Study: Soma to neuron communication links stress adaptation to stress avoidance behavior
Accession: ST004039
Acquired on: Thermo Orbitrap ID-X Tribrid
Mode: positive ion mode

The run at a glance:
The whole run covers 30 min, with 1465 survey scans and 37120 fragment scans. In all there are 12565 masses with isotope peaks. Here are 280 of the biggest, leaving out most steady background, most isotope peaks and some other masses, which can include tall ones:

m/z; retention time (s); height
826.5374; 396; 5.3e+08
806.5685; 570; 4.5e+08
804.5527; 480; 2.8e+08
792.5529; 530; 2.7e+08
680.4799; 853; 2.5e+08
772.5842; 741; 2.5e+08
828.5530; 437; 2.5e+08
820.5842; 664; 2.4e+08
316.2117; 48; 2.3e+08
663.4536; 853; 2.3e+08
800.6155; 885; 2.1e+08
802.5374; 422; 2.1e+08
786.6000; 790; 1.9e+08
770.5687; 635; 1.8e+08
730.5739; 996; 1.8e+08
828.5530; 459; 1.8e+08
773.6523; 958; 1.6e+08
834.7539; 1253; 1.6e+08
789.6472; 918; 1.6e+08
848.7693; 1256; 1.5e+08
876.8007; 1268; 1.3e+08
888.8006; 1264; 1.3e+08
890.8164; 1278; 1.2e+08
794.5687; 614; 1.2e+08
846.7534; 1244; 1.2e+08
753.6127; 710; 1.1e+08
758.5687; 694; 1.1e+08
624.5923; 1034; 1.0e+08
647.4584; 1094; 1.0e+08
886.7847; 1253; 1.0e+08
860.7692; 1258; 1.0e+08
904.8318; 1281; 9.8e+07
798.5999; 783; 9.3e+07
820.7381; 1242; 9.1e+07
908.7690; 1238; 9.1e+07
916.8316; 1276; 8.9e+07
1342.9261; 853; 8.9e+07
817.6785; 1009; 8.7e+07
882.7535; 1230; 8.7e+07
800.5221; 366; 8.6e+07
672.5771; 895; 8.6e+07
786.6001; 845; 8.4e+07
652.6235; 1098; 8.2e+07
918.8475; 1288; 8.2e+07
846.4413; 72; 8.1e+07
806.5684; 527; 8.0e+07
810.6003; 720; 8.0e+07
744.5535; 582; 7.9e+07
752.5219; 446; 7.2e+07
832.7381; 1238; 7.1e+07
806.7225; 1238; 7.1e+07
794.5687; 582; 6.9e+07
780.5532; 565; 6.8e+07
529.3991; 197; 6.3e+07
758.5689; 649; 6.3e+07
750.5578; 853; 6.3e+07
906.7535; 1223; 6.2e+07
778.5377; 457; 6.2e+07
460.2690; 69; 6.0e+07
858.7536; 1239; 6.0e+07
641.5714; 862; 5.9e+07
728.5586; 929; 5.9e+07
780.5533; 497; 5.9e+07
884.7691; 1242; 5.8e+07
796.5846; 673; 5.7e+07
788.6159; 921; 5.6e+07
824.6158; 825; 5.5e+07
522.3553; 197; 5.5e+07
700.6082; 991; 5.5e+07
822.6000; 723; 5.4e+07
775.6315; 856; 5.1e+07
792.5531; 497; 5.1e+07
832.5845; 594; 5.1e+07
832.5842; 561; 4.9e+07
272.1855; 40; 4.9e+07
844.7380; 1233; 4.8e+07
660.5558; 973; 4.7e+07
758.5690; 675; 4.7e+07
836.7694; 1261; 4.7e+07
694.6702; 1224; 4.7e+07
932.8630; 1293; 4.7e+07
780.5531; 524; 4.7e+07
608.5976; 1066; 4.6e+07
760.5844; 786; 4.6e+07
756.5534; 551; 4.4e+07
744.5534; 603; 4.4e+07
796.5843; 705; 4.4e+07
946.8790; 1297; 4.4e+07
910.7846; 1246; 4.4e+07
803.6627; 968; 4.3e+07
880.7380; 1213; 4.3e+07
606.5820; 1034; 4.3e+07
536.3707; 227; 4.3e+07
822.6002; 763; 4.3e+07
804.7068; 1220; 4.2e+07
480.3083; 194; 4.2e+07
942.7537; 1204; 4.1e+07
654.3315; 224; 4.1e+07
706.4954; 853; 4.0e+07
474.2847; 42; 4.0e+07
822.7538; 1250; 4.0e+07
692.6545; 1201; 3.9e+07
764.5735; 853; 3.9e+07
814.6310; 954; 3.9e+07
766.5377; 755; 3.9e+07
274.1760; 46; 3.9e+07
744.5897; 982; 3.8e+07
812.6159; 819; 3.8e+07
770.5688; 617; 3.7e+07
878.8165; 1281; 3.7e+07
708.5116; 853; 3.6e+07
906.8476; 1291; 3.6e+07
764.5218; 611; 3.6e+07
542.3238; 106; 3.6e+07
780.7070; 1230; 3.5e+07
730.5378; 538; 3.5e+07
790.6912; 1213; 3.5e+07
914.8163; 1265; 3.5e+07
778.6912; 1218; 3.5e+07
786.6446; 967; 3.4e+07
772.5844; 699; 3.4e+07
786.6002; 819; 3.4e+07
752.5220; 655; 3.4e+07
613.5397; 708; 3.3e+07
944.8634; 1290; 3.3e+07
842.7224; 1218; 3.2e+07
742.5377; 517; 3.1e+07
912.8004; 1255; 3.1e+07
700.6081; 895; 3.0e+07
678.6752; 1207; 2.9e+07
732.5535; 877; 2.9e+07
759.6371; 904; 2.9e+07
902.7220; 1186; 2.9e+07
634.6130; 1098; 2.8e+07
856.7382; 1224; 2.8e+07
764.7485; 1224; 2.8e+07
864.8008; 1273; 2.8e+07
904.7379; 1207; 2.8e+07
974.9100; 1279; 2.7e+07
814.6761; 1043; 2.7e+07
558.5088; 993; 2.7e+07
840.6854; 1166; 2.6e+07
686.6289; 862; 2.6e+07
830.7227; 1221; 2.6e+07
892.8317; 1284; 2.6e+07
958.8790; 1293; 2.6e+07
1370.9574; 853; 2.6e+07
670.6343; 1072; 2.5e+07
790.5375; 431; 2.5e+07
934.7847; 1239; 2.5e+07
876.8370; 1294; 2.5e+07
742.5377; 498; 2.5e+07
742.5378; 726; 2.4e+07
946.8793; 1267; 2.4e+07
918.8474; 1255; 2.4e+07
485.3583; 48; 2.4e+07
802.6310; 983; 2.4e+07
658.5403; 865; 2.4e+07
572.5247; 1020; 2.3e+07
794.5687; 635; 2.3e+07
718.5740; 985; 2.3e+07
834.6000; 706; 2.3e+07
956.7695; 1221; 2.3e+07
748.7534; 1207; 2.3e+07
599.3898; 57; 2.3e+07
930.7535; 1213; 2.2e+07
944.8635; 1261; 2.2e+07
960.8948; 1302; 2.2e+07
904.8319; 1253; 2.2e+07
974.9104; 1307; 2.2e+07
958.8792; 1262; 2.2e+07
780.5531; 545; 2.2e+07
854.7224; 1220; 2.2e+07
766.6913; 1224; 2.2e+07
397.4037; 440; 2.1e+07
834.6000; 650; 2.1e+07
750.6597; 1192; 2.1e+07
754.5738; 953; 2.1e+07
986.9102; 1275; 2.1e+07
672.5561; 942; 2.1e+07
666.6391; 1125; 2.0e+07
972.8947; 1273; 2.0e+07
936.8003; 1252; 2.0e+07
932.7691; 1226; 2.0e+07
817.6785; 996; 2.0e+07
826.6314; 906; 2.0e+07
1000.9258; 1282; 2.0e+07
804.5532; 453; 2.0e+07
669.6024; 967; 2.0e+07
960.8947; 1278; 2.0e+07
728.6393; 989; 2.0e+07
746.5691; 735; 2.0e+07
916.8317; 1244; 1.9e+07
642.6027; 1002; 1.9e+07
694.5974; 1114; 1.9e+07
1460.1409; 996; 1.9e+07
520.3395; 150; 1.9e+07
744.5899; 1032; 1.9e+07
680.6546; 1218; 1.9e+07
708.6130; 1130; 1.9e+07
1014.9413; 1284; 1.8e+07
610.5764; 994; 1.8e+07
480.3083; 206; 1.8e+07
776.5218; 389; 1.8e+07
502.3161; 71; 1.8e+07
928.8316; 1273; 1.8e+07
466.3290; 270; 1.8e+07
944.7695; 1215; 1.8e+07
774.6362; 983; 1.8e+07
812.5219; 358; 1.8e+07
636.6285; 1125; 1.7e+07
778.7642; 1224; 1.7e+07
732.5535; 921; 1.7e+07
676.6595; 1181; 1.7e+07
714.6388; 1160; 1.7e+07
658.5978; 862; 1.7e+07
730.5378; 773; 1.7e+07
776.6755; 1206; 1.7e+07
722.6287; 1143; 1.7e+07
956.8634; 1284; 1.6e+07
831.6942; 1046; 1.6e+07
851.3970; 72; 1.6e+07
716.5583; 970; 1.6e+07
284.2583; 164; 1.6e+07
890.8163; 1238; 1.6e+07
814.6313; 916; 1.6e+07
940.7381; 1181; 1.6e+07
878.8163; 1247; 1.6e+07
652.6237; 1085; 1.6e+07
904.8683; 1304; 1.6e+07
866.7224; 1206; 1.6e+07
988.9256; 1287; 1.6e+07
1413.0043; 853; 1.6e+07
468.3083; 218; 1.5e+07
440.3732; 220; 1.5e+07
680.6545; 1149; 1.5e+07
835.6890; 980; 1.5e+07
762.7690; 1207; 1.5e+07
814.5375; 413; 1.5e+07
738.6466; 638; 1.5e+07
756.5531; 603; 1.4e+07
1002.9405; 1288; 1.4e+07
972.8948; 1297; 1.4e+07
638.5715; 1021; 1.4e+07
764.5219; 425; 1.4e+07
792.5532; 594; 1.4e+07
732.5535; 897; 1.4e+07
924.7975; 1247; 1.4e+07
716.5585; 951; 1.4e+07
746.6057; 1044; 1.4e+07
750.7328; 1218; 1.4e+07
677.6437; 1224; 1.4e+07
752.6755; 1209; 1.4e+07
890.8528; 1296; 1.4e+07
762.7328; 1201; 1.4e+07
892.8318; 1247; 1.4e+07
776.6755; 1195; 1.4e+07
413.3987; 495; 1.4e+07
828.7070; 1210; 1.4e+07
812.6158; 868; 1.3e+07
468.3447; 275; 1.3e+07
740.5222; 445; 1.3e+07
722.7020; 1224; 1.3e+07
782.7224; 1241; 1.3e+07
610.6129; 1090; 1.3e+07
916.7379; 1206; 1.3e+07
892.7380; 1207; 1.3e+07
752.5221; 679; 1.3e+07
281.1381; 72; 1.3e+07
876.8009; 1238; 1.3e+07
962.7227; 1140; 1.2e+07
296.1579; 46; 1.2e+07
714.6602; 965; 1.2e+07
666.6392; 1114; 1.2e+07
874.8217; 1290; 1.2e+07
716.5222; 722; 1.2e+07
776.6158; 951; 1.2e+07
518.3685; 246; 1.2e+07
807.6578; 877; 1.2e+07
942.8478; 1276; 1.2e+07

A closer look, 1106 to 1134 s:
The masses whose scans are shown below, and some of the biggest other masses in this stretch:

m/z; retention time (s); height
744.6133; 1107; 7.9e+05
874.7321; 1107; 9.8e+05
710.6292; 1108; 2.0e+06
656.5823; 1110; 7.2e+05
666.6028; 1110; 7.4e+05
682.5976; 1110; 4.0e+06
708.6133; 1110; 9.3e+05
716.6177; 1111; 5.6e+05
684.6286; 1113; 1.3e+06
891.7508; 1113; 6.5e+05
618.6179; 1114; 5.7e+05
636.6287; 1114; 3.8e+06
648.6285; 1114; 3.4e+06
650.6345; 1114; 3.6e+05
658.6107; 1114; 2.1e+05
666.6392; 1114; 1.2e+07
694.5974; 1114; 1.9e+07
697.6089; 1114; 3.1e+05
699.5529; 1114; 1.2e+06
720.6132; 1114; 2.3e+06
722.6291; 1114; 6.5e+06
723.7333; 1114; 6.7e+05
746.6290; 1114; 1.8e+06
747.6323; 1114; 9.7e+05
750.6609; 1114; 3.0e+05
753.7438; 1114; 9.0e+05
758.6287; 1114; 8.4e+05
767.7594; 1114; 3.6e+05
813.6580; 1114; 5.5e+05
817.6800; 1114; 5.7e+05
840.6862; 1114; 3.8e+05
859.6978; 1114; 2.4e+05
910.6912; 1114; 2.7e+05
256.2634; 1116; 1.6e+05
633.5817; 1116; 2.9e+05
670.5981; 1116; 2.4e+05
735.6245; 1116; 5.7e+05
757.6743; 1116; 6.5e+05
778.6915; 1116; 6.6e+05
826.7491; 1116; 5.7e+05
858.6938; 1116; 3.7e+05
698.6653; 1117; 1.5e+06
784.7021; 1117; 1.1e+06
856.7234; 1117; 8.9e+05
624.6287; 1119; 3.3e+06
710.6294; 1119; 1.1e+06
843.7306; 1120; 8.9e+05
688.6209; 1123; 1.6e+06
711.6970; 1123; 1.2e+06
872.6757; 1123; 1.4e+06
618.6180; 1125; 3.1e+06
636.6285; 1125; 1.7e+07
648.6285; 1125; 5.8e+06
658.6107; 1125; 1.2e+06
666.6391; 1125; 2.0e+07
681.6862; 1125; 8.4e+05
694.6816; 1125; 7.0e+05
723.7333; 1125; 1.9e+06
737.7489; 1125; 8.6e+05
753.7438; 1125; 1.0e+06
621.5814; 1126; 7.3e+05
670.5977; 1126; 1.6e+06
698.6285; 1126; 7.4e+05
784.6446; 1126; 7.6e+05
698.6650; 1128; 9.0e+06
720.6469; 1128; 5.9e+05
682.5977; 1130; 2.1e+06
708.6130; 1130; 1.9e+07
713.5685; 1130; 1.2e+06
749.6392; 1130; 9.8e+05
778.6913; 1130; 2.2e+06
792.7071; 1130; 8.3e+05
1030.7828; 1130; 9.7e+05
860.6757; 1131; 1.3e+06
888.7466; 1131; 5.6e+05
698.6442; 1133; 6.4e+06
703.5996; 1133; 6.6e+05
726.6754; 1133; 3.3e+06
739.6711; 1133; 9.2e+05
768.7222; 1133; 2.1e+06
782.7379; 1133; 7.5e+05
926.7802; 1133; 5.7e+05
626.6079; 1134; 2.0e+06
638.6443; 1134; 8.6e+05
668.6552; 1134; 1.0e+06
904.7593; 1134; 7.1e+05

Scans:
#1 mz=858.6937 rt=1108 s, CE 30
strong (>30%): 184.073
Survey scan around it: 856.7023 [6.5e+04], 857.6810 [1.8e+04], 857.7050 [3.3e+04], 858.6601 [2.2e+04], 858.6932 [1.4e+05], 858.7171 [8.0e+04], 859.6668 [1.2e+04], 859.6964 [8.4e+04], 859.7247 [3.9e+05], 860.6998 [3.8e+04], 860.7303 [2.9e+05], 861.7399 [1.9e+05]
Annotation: Probably PC 41:1, C49H96NO8P, as [M+H]+. (p = 0.87)

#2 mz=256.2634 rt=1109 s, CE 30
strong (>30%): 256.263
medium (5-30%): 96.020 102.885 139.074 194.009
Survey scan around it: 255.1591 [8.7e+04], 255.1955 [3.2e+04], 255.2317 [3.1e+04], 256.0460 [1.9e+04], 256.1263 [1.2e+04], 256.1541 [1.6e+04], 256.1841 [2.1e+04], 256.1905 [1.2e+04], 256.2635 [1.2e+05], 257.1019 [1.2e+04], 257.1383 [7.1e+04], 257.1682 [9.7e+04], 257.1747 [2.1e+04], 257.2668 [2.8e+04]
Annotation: Ion formula probably C16H34NO+.

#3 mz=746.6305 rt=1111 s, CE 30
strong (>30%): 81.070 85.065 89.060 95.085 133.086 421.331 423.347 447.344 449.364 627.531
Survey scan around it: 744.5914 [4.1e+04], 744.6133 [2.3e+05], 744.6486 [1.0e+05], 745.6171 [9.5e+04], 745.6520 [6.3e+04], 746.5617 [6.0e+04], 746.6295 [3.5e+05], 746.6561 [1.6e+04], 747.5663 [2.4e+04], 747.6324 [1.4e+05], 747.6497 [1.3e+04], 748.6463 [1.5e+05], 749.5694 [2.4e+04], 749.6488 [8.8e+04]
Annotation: Ion formula C46H84NO6+; adduct and structure open. (p = 0.99)

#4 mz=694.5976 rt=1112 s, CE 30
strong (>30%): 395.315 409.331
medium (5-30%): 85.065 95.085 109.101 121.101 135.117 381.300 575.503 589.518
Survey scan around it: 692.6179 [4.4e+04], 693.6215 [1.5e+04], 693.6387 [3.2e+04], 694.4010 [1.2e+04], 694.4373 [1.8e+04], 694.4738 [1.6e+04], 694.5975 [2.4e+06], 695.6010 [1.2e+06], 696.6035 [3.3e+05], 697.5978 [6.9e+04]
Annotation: C42H80NO6+; most likely C42H76O6 as [M+NH4]+. No structure assigned. (p = 0.95)

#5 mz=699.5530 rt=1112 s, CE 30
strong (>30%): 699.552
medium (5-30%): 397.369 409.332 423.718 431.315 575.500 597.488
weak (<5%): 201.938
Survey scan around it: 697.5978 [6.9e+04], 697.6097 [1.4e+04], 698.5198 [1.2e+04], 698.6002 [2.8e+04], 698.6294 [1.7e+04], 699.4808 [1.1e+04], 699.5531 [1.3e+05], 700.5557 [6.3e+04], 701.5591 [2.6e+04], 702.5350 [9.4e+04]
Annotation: Elutes with scan 4, and the two masses fit one molecule, C42H76O6, as [M+NH4]+ there and [M+Na]+ here. So this ion is probably C42H76NaO6+.

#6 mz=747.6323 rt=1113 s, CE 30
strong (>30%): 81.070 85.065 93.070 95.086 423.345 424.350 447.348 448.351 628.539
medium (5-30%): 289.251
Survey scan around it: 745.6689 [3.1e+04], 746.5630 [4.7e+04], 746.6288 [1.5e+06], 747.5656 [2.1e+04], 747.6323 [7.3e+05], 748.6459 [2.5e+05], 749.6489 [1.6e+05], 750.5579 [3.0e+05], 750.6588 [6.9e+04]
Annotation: Ion formula probably C46H84NO6+.

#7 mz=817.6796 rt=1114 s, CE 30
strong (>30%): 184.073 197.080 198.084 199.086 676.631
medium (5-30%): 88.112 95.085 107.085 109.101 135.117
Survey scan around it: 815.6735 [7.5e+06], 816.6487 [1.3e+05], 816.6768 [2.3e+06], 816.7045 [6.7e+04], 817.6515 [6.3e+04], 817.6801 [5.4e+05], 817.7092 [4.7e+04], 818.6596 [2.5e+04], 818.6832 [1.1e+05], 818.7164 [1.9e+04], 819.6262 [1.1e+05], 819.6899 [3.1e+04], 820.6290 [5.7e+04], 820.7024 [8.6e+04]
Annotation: Low-mass fragments fit 109.101 C8H13+, 107.085 C8H11+, 95.085 C7H11+, 88.112 C5H14N+. No confident formula. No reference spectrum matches.

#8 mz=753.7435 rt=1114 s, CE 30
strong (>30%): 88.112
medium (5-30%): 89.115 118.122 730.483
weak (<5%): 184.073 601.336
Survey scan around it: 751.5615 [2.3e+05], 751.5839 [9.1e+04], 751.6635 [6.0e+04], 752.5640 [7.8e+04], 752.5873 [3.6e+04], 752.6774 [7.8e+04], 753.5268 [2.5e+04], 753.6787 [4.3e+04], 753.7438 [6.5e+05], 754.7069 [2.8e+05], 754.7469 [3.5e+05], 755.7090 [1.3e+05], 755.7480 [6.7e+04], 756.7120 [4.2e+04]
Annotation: Low-mass fragments fit 118.122 C6H16NO+, 88.112 C5H14N+. Ranked ion formulas (unconfirmed): C47H97N2O4+ 0.34. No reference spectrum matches.

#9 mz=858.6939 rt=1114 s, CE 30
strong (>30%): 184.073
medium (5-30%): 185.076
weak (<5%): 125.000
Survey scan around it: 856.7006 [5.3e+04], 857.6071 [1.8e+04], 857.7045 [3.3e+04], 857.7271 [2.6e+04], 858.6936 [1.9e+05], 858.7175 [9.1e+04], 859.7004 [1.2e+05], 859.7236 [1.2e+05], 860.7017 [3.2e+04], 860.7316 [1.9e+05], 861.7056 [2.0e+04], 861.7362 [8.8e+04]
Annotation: C49H97NO8P+; most likely C49H96NO8P as [M+H]+. No structure assigned. (p = 0.90)

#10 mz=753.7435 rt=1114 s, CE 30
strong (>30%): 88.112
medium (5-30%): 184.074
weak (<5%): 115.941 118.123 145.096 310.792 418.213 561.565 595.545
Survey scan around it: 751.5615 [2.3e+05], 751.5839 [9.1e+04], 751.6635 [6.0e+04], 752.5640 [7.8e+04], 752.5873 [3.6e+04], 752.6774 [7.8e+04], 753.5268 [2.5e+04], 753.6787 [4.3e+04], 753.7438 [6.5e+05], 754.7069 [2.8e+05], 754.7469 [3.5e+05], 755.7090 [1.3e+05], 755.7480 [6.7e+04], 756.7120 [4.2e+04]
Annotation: Low-mass fragments fit 88.112 C5H14N+. Ranked ion formulas (unconfirmed): C47H97N2O4+ 0.34. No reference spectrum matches.

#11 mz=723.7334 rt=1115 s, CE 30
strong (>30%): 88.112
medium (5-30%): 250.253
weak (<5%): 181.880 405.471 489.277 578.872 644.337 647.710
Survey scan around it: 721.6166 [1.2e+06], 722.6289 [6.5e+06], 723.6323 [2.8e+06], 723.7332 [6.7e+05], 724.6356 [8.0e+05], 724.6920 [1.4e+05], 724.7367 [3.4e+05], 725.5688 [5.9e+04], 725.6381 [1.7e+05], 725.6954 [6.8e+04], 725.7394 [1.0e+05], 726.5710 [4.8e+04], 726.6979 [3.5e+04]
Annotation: Low-mass fragments fit 88.112 C5H14N+. Ranked ion formulas (unconfirmed): C46H95N2O3+ 0.75. Top candidate: [M+H]+ of C46H94N2O3. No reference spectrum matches. The spectrum may be mixed.

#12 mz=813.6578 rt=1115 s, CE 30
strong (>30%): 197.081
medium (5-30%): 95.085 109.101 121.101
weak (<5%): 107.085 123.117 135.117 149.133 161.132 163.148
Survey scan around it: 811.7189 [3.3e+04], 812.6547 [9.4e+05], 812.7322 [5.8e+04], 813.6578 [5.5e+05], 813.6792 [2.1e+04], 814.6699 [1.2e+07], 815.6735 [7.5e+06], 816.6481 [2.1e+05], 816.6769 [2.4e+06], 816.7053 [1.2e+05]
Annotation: Low-mass fragments fit 121.101 C9H13+, 109.101 C8H13+, 95.085 C7H11+. No confident formula. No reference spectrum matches.

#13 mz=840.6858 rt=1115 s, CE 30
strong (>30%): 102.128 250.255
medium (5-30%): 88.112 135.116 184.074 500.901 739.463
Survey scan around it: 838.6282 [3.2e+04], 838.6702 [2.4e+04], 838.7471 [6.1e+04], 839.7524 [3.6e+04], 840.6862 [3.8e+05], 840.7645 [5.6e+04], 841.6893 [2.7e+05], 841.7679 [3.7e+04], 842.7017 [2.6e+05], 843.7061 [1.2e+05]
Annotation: Low-mass fragments fit 135.116 C10H15+, 102.128 C6H16N+, 88.112 C5H14N+. No confident formula. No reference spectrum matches.

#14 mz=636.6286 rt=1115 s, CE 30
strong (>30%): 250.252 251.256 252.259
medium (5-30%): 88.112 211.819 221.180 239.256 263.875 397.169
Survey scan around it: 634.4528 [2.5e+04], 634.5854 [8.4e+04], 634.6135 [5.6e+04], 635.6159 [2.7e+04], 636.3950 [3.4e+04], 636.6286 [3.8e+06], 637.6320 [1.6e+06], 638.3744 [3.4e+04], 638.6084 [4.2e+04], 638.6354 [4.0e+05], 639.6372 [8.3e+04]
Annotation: Ion formula C41H82NO3+; adduct and structure open. Much of the strong signal is not assigned to this ion.

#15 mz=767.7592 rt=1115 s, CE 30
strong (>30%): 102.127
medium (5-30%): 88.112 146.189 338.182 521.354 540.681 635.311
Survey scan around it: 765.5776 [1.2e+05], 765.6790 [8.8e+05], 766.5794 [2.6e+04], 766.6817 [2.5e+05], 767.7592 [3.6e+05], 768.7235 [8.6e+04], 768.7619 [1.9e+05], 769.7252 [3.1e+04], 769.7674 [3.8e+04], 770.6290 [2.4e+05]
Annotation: Low-mass fragments fit 102.127 C6H16N+, 88.112 C5H14N+. No confident formula. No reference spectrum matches.

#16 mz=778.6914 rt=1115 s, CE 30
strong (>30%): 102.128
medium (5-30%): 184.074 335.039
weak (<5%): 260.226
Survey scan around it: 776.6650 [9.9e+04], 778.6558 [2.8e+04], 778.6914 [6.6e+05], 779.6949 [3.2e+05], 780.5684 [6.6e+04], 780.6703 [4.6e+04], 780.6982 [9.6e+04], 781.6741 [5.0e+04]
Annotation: Ion formula probably C48H92NO6+. (p = 0.79)

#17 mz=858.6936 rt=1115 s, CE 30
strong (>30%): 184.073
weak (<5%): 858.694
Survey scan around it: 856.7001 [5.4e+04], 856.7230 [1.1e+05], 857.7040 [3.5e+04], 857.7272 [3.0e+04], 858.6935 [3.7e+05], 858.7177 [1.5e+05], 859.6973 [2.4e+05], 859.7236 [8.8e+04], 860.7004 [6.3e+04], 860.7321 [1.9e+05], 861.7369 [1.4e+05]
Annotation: Lipid: PC 41:1 (C49H96NO8P, [M+H]+). Only the total of carbons and double bonds is known.

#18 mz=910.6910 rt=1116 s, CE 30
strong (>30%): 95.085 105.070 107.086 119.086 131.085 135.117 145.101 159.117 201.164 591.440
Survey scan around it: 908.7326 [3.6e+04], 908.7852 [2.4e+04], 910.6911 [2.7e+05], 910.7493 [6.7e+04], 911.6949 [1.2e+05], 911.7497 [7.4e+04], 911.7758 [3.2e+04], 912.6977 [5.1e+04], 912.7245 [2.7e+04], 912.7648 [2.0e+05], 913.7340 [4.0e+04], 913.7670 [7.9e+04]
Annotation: Ion formula C59H92NO6+; adduct and structure open. (p = 1.00) Class: Glycerolipids.

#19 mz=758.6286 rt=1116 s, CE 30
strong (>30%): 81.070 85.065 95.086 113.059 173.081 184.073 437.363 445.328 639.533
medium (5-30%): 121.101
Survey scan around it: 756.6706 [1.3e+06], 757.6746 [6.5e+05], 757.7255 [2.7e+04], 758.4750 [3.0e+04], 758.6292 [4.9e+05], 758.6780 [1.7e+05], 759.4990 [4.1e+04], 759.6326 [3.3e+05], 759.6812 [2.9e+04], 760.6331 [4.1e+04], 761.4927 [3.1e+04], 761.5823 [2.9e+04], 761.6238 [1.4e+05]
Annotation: Low-mass fragments fit 173.081 C8H13O4+, 113.059 C6H9O2+, 95.086 C7H11+, 85.065 C5H9O+, 81.070 C6H9+. No confident formula. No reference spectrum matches.

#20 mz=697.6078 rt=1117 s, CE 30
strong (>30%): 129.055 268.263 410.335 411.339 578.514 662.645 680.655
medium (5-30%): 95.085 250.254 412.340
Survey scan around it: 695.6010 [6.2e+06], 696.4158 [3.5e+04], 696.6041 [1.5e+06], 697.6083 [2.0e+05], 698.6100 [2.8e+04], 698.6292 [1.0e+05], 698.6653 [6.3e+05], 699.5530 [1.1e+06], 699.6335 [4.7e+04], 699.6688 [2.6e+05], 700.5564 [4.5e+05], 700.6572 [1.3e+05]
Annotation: Ion formula probably C41H81N2O6+. This ion alone may not settle the call.

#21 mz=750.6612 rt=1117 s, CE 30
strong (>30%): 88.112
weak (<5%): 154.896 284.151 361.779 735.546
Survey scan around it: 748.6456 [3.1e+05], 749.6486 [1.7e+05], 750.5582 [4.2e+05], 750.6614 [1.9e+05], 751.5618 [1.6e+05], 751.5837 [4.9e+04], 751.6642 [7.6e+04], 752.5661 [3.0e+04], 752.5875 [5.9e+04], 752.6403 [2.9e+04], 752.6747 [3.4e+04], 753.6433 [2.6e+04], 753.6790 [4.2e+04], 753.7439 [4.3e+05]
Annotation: Low-mass fragments fit 88.112 C5H14N+. Ranked ion formulas (unconfirmed): C46H88NO6+ 0.29. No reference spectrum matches. The spectrum may be mixed.

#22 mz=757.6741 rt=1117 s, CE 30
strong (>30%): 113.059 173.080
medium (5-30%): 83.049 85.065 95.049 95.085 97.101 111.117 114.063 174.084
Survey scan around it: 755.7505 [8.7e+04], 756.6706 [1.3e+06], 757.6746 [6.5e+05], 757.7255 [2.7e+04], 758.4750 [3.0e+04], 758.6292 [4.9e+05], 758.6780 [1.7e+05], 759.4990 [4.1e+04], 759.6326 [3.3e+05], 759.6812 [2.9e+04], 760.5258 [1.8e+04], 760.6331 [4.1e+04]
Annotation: Ion formula probably C45H90NO7+. The selected precursor is its M+1 isotope peak. (p = 0.69)

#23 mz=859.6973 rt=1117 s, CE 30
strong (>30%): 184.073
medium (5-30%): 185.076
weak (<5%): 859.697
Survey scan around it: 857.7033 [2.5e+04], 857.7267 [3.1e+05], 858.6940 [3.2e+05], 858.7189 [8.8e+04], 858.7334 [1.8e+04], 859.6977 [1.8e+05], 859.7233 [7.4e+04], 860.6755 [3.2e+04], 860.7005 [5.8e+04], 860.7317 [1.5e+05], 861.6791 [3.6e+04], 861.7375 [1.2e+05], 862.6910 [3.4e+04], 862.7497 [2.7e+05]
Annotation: Probably PC 41:1, C49H96NO8P, as [M+H]+. The selected precursor is its M+1 isotope peak. (p = 0.71)

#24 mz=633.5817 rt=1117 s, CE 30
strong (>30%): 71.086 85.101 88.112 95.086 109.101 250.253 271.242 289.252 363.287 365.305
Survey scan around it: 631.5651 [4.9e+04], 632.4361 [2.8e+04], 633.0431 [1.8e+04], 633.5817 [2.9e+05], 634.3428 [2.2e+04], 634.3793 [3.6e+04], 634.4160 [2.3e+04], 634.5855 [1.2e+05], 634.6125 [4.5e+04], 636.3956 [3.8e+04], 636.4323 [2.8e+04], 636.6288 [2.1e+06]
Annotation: Ion formula probably C41H77O4+. (p = 0.62)

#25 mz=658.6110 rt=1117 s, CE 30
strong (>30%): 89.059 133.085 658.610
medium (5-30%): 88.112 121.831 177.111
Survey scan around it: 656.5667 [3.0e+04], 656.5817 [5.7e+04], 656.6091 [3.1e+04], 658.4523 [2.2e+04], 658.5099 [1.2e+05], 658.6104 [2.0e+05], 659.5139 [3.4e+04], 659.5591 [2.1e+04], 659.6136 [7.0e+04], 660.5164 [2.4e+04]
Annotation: A weak lead: Cer 41:1;O2, C41H81NO3, [M+Na]+. (p = 0.58)

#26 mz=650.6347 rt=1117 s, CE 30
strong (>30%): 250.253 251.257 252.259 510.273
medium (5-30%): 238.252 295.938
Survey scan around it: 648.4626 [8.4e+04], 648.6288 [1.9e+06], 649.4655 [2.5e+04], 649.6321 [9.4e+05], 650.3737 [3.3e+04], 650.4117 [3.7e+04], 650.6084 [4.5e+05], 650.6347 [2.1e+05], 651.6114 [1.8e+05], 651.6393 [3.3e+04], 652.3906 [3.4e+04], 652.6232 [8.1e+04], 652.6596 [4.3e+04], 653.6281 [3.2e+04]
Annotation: Ion formula probably C42H82NO3+. The selected precursor is its M+2 isotope peak. The spectrum may be mixed.

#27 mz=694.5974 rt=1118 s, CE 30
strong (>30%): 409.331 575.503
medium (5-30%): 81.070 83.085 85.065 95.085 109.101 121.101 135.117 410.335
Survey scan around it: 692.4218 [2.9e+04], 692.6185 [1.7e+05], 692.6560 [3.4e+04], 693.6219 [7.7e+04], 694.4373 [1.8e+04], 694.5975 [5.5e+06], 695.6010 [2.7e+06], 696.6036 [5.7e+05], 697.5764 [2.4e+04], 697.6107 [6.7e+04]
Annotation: C42H80NO6+; most likely C42H76O6 as [M+NH4]+. No structure assigned. (p = 0.98)

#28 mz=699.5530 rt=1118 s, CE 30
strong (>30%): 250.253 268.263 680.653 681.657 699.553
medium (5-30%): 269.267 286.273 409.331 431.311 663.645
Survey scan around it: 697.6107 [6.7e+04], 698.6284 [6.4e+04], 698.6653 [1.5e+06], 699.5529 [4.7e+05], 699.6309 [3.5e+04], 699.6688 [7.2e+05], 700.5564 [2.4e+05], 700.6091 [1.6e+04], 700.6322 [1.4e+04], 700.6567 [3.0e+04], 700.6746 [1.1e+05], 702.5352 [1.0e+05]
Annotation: Comes out with scan 4, and together they fit one molecule, C42H76O6, as [M+NH4]+ there and [M+Na]+ here. So this ion is probably C42H76NaO6+.

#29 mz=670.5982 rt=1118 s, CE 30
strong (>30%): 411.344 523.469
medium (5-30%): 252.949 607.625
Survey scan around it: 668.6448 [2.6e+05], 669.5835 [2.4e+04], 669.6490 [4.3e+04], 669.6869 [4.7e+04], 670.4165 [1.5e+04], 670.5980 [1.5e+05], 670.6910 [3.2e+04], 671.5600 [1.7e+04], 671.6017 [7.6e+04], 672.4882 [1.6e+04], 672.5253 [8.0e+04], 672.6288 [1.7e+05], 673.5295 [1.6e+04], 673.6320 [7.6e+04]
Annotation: Ion formula probably C40H80NO6+.

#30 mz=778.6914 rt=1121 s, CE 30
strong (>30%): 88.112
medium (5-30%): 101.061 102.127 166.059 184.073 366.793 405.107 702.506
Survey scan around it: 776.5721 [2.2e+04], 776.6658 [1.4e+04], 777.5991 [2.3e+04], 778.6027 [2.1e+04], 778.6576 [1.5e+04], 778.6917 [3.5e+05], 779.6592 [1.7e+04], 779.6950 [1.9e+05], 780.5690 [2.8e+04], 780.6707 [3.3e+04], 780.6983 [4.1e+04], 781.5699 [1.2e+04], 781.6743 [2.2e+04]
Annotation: Ion formula probably C48H92NO6+. (p = 0.73)

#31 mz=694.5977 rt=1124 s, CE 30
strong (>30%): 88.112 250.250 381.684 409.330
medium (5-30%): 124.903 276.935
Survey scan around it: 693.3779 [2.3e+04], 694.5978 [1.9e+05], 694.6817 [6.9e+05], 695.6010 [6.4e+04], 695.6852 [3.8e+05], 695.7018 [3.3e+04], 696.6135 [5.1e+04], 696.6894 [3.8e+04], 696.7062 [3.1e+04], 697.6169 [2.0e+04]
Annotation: Ion formula C42H80NO6+; adduct and structure open. (p = 0.96) Class: Glycerolipids. This scan alone may not settle the call. The spectrum may be mixed.

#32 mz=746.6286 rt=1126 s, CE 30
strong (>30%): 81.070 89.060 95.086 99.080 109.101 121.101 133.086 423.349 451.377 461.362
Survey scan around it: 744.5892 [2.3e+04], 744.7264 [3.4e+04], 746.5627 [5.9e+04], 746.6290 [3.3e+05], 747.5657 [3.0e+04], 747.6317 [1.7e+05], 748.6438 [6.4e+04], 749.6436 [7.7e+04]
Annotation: C46H84NO6+; most likely C46H80O6 as [M+NH4]+. No structure assigned. (p = 0.83)

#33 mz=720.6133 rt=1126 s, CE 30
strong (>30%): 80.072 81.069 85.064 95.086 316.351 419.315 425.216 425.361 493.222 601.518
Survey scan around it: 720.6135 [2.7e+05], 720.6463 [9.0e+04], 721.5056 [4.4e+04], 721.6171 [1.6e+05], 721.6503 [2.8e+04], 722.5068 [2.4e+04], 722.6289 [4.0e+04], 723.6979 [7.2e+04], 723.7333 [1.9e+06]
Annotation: Ion formula C44H82NO6+; adduct and structure open. This scan alone may not settle the call. (p = 0.97)

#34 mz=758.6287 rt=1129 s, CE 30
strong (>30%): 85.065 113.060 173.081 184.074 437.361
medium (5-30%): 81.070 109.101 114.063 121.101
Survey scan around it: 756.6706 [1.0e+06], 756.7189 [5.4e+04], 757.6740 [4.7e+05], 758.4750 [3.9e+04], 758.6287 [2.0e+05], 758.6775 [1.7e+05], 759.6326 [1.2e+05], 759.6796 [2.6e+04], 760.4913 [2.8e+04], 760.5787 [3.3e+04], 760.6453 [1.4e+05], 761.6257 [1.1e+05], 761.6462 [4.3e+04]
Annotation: Low-mass fragments fit 173.081 C9H9N4+, 121.101 C9H13+, 113.060 C6H9O2+, 109.101 C8H13+, 85.065 C5H9O+. No confident formula. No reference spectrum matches. The spectrum may be mixed.

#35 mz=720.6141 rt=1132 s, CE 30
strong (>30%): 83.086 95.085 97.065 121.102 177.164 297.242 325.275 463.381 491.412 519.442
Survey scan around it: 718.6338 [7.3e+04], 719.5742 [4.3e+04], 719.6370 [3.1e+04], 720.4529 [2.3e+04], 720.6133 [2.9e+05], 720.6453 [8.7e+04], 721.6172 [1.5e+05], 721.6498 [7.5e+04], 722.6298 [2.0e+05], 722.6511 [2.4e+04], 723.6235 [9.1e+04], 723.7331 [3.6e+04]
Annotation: Ion formula probably C44H82NO6+. (p = 0.79)

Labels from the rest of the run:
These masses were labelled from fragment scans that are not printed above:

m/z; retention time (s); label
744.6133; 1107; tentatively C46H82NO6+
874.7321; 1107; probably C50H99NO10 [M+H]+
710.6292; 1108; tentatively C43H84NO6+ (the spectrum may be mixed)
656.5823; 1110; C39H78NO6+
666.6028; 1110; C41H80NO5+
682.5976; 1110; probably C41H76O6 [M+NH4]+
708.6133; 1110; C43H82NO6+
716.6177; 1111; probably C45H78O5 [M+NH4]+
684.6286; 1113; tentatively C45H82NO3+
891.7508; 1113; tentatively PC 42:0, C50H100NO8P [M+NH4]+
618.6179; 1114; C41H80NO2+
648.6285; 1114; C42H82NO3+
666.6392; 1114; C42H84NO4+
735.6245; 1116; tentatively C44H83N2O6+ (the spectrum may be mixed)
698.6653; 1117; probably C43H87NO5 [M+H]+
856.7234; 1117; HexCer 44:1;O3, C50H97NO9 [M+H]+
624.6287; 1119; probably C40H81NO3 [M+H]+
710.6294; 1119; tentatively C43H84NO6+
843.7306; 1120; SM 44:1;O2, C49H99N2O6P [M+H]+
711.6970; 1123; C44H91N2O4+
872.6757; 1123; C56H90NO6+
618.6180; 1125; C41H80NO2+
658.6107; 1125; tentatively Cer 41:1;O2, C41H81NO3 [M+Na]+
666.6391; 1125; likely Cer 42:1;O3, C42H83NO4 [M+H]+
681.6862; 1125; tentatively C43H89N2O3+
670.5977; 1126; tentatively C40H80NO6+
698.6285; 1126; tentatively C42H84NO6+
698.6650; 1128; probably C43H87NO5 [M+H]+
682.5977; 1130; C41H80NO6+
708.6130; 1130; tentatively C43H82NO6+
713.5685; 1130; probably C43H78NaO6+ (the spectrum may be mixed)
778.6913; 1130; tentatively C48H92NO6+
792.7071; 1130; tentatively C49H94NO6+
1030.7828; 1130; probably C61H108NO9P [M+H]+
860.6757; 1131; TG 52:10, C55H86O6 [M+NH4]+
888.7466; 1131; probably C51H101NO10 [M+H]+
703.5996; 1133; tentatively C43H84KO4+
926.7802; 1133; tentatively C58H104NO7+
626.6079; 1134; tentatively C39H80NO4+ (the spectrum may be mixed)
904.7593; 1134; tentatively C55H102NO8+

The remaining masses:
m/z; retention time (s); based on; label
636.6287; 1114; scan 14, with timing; probably [M+H]+ of the molecule that gives 658.6107 (tentatively Cer 41:1;O2)
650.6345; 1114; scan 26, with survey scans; probably an isotope peak of 648.6285
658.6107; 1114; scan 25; tentatively Cer 41:1;O2, C41H81NO3 [M+Na]+
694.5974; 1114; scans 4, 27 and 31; probably C42H76O6 [M+NH4]+
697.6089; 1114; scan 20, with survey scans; probably an isotope peak of 694.5974, and not the ion that its scan alone suggests
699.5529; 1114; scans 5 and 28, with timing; probably [M+Na]+ of the molecule that gives 694.5974 (C42H76O6)
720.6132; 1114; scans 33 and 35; probably C44H82NO6+
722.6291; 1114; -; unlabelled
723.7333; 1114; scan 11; unlabelled
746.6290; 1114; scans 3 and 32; probably C46H80O6 [M+NH4]+
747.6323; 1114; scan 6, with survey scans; probably an isotope peak of 746.6290
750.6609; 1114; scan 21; unlabelled
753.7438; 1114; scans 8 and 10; unlabelled
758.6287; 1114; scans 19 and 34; unlabelled
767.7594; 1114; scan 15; unlabelled
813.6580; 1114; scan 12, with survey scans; probably an isotope peak of 812.6548
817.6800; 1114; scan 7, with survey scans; probably an isotope peak of 814.6700
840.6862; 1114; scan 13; unlabelled
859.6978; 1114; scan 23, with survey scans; probably an isotope peak of 858.6938
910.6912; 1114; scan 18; C59H92NO6+
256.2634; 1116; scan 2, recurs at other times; tentatively C16H34NO+ (perhaps background, or a peak's tail)
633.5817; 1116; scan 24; tentatively C41H77O4+
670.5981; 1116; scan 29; tentatively C40H80NO6+
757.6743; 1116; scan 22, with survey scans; probably an isotope peak of 756.6705
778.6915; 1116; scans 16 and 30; tentatively C48H92NO6+
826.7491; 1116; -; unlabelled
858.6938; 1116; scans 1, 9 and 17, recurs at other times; likely PC 41:1, C49H96NO8P [M+H]+ (perhaps background, or a peak's tail)
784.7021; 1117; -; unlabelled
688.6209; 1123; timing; probably [M+Na]+ of the molecule that gives 666.6391 (likely Cer 42:1;O3)
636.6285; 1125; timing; probably [M+H]+ of the molecule that gives 658.6107 (tentatively Cer 41:1;O2)
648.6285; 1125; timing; probably [M+H-H2O]+ of the molecule that gives 666.6391 (likely Cer 42:1;O3)
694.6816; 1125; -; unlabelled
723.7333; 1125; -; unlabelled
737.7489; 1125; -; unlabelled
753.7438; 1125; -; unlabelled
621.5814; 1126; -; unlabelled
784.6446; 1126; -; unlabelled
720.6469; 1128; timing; probably [M+Na]+ of the molecule that gives 698.6650 (C43H87NO5)
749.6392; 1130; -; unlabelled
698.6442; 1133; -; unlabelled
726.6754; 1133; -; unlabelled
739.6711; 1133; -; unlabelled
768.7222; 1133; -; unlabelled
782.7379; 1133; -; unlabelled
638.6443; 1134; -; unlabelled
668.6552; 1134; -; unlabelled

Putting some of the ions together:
- At 1114 s, 2 masses probably come from one molecule, tentatively Cer 41:1;O2 (C41H81NO3): 658.6107 [M+Na]+ and 636.6287 [M+H]+.
- At 1114 s, 2 masses probably come from one molecule, C42H76O6: 694.5974 [M+NH4]+ and 699.5529 [M+Na]+.
- At 1125 s, 3 masses probably come from one molecule, likely Cer 42:1;O3 (C42H83NO4): 666.6391 [M+H]+, 688.6209 [M+Na]+ and 648.6285 [M+H-H2O]+.
- At 1125 s, 2 masses probably come from one molecule, tentatively Cer 41:1;O2 (C41H81NO3): 658.6107 [M+Na]+ and 636.6285 [M+H]+.
- At 1128 s, 2 masses probably come from one molecule, C43H87NO5: 698.6650 [M+H]+ and 720.6469 [M+Na]+.